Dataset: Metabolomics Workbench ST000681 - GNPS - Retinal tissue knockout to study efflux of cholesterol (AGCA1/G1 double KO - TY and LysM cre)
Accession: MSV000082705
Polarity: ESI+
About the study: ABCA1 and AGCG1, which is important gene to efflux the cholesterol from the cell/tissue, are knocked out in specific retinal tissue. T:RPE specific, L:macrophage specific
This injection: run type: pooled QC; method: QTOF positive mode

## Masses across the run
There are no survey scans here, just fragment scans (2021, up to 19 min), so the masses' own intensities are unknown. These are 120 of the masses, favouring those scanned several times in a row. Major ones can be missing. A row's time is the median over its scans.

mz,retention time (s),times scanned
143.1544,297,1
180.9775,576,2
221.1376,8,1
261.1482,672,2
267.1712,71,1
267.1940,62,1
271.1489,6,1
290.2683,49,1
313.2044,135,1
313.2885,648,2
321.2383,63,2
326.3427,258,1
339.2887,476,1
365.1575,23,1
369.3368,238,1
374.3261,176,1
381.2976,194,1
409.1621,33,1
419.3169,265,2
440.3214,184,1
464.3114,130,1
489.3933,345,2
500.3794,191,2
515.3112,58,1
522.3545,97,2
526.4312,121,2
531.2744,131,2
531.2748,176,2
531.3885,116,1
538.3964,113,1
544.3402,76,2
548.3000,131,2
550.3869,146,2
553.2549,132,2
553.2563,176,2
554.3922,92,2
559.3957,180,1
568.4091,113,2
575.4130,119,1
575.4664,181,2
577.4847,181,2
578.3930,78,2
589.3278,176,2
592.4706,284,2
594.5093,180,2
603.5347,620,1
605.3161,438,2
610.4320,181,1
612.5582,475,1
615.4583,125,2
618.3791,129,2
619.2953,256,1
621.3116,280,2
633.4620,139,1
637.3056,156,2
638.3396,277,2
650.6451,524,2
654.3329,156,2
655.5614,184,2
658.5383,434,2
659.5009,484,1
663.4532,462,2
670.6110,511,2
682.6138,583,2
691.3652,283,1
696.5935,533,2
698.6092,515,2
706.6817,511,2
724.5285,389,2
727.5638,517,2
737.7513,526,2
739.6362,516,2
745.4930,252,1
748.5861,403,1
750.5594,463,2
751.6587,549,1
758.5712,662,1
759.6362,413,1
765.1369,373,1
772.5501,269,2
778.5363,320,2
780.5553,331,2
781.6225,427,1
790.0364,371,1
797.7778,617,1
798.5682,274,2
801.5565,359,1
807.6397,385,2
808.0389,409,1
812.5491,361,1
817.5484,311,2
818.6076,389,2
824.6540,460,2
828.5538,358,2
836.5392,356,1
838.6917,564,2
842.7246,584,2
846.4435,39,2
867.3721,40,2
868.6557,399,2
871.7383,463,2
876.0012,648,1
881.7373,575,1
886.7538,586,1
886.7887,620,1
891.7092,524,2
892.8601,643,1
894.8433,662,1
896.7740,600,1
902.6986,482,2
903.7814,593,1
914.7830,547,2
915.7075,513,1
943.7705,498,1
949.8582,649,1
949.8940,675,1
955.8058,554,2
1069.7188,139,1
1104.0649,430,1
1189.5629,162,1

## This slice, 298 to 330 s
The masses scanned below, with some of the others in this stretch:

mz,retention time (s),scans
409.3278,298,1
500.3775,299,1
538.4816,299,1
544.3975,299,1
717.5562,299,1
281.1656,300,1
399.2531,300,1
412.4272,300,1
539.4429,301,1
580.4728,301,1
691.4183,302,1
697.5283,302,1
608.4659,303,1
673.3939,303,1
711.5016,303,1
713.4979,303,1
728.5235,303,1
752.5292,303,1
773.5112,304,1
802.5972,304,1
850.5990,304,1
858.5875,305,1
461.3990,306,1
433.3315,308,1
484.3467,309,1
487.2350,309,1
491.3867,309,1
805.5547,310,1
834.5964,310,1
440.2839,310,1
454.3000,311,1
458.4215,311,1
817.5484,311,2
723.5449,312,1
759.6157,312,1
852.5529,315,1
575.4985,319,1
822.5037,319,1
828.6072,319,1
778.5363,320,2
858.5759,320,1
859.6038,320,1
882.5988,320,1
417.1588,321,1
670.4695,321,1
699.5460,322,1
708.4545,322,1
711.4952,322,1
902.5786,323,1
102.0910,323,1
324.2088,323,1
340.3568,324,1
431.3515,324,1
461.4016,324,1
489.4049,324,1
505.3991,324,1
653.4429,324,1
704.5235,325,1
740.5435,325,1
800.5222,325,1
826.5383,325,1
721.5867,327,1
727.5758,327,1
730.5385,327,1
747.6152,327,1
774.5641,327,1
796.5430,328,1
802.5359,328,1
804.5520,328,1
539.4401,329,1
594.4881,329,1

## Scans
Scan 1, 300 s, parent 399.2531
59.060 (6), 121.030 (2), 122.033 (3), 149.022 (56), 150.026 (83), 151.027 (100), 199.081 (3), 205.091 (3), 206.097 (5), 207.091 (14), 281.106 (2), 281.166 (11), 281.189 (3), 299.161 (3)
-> Ion formula probably C18H40O7P+. This spectrum alone may not be enough to confirm it. Much of the strong signal is not assigned to this ion.

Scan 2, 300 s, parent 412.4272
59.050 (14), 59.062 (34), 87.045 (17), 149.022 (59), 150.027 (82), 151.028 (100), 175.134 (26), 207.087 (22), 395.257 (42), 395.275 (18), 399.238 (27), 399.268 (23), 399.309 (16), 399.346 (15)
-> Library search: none. No formula scored well. By mass alone: 87.045 C4H7O2+, 59.050 C3H7O+.

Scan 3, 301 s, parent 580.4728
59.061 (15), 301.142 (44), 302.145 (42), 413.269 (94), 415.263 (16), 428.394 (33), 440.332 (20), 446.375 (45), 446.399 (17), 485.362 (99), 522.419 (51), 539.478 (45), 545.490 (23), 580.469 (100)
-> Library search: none. No formula scored well. By mass alone: 59.061 C2H7N2+.

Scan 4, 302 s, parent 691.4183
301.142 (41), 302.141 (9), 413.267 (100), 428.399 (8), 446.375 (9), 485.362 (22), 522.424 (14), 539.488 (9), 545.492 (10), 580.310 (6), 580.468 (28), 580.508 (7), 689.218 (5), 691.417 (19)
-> Ion formula probably C40H60NaO8+. This scan alone may not settle the call. Estimated probability 0.73.

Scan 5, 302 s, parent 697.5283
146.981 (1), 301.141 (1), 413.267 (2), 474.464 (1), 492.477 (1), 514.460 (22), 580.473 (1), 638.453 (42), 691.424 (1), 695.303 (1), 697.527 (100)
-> [M+Na]+ of SM 32:1;O2, C37H75N2O6P. Estimated probability 0.95.
Peak assignments: 638.453: C34H66NNaO6P+ loss of C3H9N; 697.527: C37H75N2NaO6P+ precursor

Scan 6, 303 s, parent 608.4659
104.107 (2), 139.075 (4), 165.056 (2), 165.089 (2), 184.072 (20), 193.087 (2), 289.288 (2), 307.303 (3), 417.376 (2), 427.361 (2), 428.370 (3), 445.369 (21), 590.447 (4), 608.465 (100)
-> Level 3: LPC 24:0 | C32H66NO7P | [M+H]+. The spectrum gives chain length, not branching or attachment site.
Peak assignments: 104.107: C5H14NO+; 139.075: C8H11O2+; 184.072: C5H15NO4P+; 193.087: C11H13O3+; 289.288: C21H37+; 428.370: C25H50NO4+ loss of C7H17O3P; 445.369: C29H49O3+; 608.465: C32H67NO7P+ precursor

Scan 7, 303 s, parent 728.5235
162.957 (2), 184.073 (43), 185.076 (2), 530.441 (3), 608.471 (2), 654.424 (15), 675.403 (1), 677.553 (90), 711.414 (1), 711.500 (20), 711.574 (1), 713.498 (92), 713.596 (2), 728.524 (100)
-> Likely the lipid PC 32:3 (C40H74NO8P, [M+H]+). Estimated probability 0.73.
Peak assignments: 184.073: C5H15NO4P+; 711.500: C40H72O8P+ loss of NH3; 728.524: C40H75NO8P+ precursor

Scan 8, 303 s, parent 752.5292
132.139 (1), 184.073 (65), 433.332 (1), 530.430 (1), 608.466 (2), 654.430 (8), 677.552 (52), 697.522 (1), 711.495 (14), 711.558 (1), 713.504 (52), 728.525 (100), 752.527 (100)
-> Ion formula probably C42H75NO8P+. This scan alone may not settle the call.

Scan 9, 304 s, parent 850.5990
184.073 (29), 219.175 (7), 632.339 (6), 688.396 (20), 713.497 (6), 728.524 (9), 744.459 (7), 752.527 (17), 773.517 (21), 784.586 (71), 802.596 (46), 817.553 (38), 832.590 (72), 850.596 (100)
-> Ion formula probably C48H85NO9P+. Estimated probability 0.55. Class: Glycerophospholipids.
Peak assignments: 184.073: C5H15NO4P+; 219.175: C15H23O+; 752.527: C42H75NO8P+ loss of C6H10O; 784.586: C44H83NO8P+ loss of C4H2O; 832.590: C48H83NO8P+ loss of H2O; 850.596: C48H85NO9P+ precursor

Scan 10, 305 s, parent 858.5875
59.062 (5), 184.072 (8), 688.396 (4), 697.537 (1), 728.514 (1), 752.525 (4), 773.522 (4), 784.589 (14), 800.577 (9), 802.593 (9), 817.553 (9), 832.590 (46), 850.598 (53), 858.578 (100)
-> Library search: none. No formula scored well. Mass differences fit C2H2O3 to 784.589. By mass alone: 59.062 C2H7N2+.

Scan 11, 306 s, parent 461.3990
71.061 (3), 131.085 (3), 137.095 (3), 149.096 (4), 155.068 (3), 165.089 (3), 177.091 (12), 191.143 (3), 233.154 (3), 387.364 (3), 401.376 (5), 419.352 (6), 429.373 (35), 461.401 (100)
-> Ion C30H53O3+, likely [M+H]+ of C30H52O3; structure open. Estimated probability 0.79.
Peak assignments: 131.085: C10H11+; 137.095: C9H13O+; 149.096: C10H13O+; 165.089: C10H13O2+; 177.091: C11H13O2+; 191.143: C13H19O+; 233.154: C15H21O2+; 387.364: C27H47O+ loss of C3H6O2; 401.376: C28H49O+ loss of C2H4O2; 419.352: C27H47O3+ loss of C3H6; 429.373: C29H49O2+ loss of CH4O; 461.401: C30H53O3+ precursor
Candidates for C30H52O3 [M+H]+, with the chance of each: COC1Cc2c(C)c(O)c(C)c(C)c2OC1(C)CCCC(C)CCCC(C)CCCC(C)C, p=0.08; COC(C)(CCCC(C)CCCC(C)CCCC(C)C)CCC1=C(C)C(=O)C(C)=C(C)C1=O, p=0.07; COCc1c(C)c(C)c(O)c2c1OC(C)(CCCC(C)CCCC(C)CCCC(C)C)CC2, p=0.06; COC12OC(C)(CCCC(C)CCCC(C)CCCC(C)C)CCC1=C(C)C(=O)C(C)=C2C, p=0.06; COCc1c(C)c2c(c(C)c1O)CCC(C)(CCCC(C)CCCC(C)CCCC(C)C)O2, p=0.04; none of these, p=0.69

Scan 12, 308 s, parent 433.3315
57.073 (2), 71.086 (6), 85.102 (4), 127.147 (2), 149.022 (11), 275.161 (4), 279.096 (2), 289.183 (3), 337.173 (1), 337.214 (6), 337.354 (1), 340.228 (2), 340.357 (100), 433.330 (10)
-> Ion formula C27H45O4+; adduct and structure open. This scan alone may not settle the call. Much of the strong signal is not assigned to this ion.

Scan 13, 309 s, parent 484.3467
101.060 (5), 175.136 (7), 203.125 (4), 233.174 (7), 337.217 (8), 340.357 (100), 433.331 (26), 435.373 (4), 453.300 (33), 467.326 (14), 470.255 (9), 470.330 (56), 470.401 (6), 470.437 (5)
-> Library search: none. Ranked ion formulas (unconfirmed): C27H50NO4S+, score 0.49.

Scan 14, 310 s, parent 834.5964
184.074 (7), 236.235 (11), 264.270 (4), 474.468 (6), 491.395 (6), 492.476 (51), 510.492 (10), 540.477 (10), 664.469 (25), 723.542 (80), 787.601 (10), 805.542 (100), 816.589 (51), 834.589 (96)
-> Ion formula probably C44H84NO13+.

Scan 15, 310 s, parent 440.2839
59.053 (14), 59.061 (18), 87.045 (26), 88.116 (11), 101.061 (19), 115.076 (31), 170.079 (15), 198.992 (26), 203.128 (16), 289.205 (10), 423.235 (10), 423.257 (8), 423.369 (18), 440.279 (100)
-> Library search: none. No formula scored well. Mass differences fit NH3 to 423.257. By mass alone: 87.045 C4H7O2+, 59.061 C2H7N2+.

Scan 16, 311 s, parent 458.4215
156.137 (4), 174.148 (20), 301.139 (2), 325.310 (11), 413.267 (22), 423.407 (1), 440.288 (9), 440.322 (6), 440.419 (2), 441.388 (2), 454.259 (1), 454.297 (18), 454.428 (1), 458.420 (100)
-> Ion formula probably C27H56NO4+.

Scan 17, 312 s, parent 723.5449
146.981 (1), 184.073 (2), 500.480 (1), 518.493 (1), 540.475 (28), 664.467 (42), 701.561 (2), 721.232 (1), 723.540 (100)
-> Tentatively the lipid SM 34:2;O2 (C39H77N2O6P, [M+Na]+). Estimated probability 0.55.
Peak assignments: 664.467: C36H68NNaO6P+ loss of C3H9N; 723.540: C39H77N2NaO6P+ precursor

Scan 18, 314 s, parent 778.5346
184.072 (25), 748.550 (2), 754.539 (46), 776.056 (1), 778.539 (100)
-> Ion formula probably C44H77NO8P+.

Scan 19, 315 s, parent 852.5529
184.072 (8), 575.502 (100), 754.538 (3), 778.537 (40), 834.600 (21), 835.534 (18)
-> Ion C43H83NO13P+, likely [M+NH4]+ of C43H79O13P; structure open. Estimated probability 0.94. Class: Glycerophospholipids.
Peak assignments: 184.072: C5H15NO4P+; 575.502: C37H67O4+; 835.534: C43H80O13P+ loss of NH3

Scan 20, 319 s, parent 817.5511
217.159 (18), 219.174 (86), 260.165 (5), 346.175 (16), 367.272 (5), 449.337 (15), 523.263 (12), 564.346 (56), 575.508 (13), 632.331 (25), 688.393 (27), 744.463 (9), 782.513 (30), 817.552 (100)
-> Ion C48H73N4O7+, likely [M+NH4]+ of C48H69N3O7; structure open. Estimated probability 0.72. Class: Benzene and substituted derivatives.
Peak assignments: 217.159: C15H21O+; 219.174: C15H23O+; 260.165: C16H22NO2+; 346.175: C18H24N3O4+; 564.346: C33H46N3O5+; 632.331: C36H46N3O7+ loss of C12H27N; 688.393: C40H54N3O7+ loss of C8H19N; 744.463: C44H62N3O7+ loss of C4H11N; 782.513: C48H68N3O6+ loss of H2O + NH3; 817.552: C48H73N4O7+ precursor
Candidates for C48H69N3O7 [M+NH4]+, with the chance of each: CC(C)(C)c1cc(Cn2c(=O)n(Cc3cc(C(C)(C)C)c(O)c(C(C)(C)C)c3)c(=O)n(C(O)c3cc(C(C)(C)C)c(O)c(C(C)(C)C)c3)c2=O)cc(C(C)(C)C)c1O (in silico), p=0.12; CC(C)(C)c1cc(Cn2c(=O)n(Cc3cc(C(C)(C)C)c(O)c(C(C)(C)C)c3)c(=O)n(Cc3cc(C(C)(C)C)c(O)c(C(C)(C)CO)c3)c2=O)cc(C(C)(C)C)c1O (in silico), p=0.04; none of these, p=0.84

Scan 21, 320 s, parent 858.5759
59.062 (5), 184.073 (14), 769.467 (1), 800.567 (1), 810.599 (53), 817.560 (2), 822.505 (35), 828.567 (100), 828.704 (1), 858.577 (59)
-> Ion formula probably C50H76N5O7+. Another ion of the same compound would help confirm this. Estimated probability 0.69.
Peak assignments: 828.567: C49H74N5O6+ loss of CH2O; 858.577: C50H76N5O7+ precursor

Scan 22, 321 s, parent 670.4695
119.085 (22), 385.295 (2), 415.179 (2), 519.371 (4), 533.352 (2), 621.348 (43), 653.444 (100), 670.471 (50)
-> Ion C40H64NO7+, likely [M+NH4]+ of C40H60O7; structure open. This scan alone may not settle the call. Estimated probability 0.73.
Peak assignments: 119.085: C9H11+; 653.444: C40H61O7+ loss of NH3; 670.471: C40H64NO7+ precursor
Candidates for C40H60O7 [M+NH4]+, with the chance of each: CCCCCCCCCCCCCCCCCC(=O)OCC(O)C1OC(c2ccc(C)cc2)OC2COC(c3ccc(C)cc3)OC21, p=0.27; none of these, p=0.73

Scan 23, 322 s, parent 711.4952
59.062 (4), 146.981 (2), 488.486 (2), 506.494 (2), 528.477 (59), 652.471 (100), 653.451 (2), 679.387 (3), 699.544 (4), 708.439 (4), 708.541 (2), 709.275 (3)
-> Ion formula probably C42H67N2O7+. Another ion of the same compound would help confirm this. Estimated probability 0.53.
Peak assignments: 528.477: C35H62NO2+ loss of C7H5NO5

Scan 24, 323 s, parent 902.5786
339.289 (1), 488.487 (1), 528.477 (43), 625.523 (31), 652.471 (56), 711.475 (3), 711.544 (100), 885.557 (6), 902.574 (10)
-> Ion formula C47H85NO13P+; adduct and structure open. Estimated probability 0.92. Class: Glycerophospholipids. This scan alone may not settle the call.
Peak assignments: 528.477: C35H62NO2+; 652.471: C37H67NO6P+; 902.574: C47H85NO13P+ precursor

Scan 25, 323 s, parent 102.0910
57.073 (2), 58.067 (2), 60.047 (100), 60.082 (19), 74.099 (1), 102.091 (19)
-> Ion formula probably C5H12NO+. Much of the strong signal is not assigned to this ion.

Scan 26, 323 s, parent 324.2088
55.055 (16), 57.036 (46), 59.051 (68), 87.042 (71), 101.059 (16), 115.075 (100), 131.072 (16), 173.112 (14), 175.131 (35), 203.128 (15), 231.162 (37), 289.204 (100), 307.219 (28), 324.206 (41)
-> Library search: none. Ranked ion formulas (unconfirmed): C20H26N3O+, score 0.12. By mass alone: 55.055 C4H7+.

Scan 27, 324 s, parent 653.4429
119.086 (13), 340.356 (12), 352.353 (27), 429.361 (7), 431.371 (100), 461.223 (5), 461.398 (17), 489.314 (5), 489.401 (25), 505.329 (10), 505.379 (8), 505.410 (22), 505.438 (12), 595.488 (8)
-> Appears at about the same time as scan 22, and the two masses fit one molecule, C40H60O7, as [M+NH4]+ there and [M+H]+ here. So this ion is probably C40H61O7+.
Peak assignments: 119.086: C9H11+; 431.371: C25H51O5+; 461.398: C30H53O3+ loss of C10H8O4; 505.329: C33H45O4+ loss of C7H16O3; 505.379: C38H49+; 505.438: C36H57O+ loss of C4H4O6

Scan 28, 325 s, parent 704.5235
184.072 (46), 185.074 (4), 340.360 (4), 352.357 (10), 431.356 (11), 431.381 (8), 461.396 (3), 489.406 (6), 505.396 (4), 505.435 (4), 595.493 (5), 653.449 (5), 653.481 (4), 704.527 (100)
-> phosphatidylcholine; PC 30:1; C38H74NO8P; [M+H]+.
Peak assignments: 184.072: C5H15NO4P+; 352.357: C23H46NO+; 461.396: C30H53O3+; 489.406: C28H58O4P+; 505.435: C29H62O4P+ loss of C9H13NO4; 704.527: C38H75NO8P+ precursor

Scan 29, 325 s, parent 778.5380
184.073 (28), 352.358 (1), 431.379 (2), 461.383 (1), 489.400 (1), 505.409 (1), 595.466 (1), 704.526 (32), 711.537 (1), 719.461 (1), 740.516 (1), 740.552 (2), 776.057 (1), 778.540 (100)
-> Fragments are those of a phosphatidylcholine. Mass fits PC 36:6, C44H76NO8P, as [M+H]+.
Peak assignments: 184.073: C5H15NO4P+; 778.540: C44H77NO8P+ precursor

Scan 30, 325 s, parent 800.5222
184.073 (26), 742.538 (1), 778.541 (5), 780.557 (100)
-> Ion formula probably C44H76NNaO8P+. Another ion of the same compound would help confirm this. Much of the strong signal is not assigned to this ion.

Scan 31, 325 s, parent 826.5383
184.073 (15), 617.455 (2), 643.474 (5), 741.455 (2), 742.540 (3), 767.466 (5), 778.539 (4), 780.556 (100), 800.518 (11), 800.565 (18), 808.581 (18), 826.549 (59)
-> Ion formula probably C46H78NNaO8P+. Another ion of the same compound would help confirm this.

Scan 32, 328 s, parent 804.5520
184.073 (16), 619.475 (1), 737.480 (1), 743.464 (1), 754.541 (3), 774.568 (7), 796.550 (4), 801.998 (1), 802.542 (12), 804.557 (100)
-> PC 38:7, C46H78NO8P, [M+H]+; phosphatidylcholine by its class-specific fragments.
Peak assignments: 184.073: C5H15NO4P+; 754.541: C42H77NO8P+ loss of C4H2; 804.557: C46H79NO8P+ precursor

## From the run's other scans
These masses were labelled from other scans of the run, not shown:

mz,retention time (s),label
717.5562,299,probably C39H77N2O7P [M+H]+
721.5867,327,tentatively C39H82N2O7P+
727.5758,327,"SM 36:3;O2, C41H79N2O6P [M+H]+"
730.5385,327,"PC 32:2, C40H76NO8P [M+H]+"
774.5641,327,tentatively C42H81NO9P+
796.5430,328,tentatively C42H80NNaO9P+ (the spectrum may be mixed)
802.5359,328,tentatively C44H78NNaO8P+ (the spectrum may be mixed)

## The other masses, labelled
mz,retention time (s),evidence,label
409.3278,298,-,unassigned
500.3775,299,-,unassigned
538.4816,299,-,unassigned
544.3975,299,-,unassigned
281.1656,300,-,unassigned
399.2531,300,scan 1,tentatively C18H40O7P+ (the spectrum may be mixed)
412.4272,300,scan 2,unassigned
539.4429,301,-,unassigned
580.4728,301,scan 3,unassigned
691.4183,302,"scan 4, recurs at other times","tentatively C40H60NaO8+ (perhaps background, or a peak's tail)"
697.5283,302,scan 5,"SM 32:1;O2, C37H75N2O6P [M+Na]+"
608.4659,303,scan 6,"LPC 24:0, C32H66NO7P [M+H]+"
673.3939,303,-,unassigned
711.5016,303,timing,probably [M+H-NH3]+ of the molecule that gives 728.5235 (likely PC 32:3)
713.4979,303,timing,probably [M+K]+ of the molecule that gives 697.5283 (SM 32:1;O2)
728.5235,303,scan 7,"likely PC 32:3, C40H74NO8P [M+H]+"
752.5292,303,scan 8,tentatively C42H75NO8P+
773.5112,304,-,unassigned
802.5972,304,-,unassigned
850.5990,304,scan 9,tentatively C48H85NO9P+
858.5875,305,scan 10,unassigned
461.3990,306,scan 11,probably C30H52O3 [M+H]+
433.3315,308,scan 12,probably C27H45O4+ (the spectrum may be mixed)
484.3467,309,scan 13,unassigned
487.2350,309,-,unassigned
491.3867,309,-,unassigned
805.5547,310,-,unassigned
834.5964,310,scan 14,tentatively C44H84NO13+
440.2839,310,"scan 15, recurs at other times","unassigned (perhaps background, or a peak's tail)"
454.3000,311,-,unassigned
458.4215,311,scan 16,tentatively C27H56NO4+
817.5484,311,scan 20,probably C48H69N3O7 [M+NH4]+
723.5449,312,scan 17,"tentatively SM 34:2;O2, C39H77N2O6P [M+Na]+"
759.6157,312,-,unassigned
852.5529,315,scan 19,probably C43H79O13P [M+NH4]+
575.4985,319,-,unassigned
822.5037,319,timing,probably [M+2Na-H]+ of the molecule that gives 778.5363 (PC 36:6)
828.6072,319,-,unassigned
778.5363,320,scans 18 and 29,"PC 36:6, C44H76NO8P [M+H]+"
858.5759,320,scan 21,tentatively C50H76N5O7+
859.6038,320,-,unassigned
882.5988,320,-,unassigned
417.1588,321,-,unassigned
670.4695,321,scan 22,probably C40H60O7 [M+NH4]+
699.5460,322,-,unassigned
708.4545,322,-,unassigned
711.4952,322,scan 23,tentatively C42H67N2O7+
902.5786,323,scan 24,probably C47H85NO13P+
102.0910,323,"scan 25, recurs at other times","tentatively C5H12NO+ (the spectrum may be mixed) (perhaps background, or a peak's tail)"
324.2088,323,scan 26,unassigned
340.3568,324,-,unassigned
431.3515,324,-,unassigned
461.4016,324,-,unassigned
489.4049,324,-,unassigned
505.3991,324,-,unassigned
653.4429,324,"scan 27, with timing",probably [M+H]+ of the molecule that gives 670.4695 (C40H60O7)
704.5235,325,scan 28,"PC 30:1, C38H74NO8P [M+H]+"
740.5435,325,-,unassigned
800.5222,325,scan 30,tentatively C44H76NNaO8P+ (the spectrum may be mixed)
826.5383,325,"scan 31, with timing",probably [M+Na]+ of the molecule that gives 804.5520 (PC 38:7)
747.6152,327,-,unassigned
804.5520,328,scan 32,"PC 38:7, C46H78NO8P [M+H]+"
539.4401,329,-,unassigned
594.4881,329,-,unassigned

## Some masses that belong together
- At 302 s, 2 masses probably come from one molecule, SM 32:1;O2 (C37H75N2O6P): 697.5283 [M+Na]+ and 713.4979 [M+K]+.
- At 303 s, 2 masses probably come from one molecule, likely PC 32:3 (C40H74NO8P): 728.5235 [M+H]+ and 711.5016 [M+H-NH3]+.
- At 320 s, 2 masses probably come from one molecule, PC 36:6 (C44H76NO8P): 778.5363 [M+H]+ and 822.5037 [M+2Na-H]+.
- At 321 s, 2 masses probably come from one molecule, C40H60O7: 670.4695 [M+NH4]+ and 653.4429 [M+H]+.
- At 328 s, 2 masses probably come from one molecule, PC 38:7 (C46H78NO8P): 804.5520 [M+H]+ and 826.5383 [M+Na]+.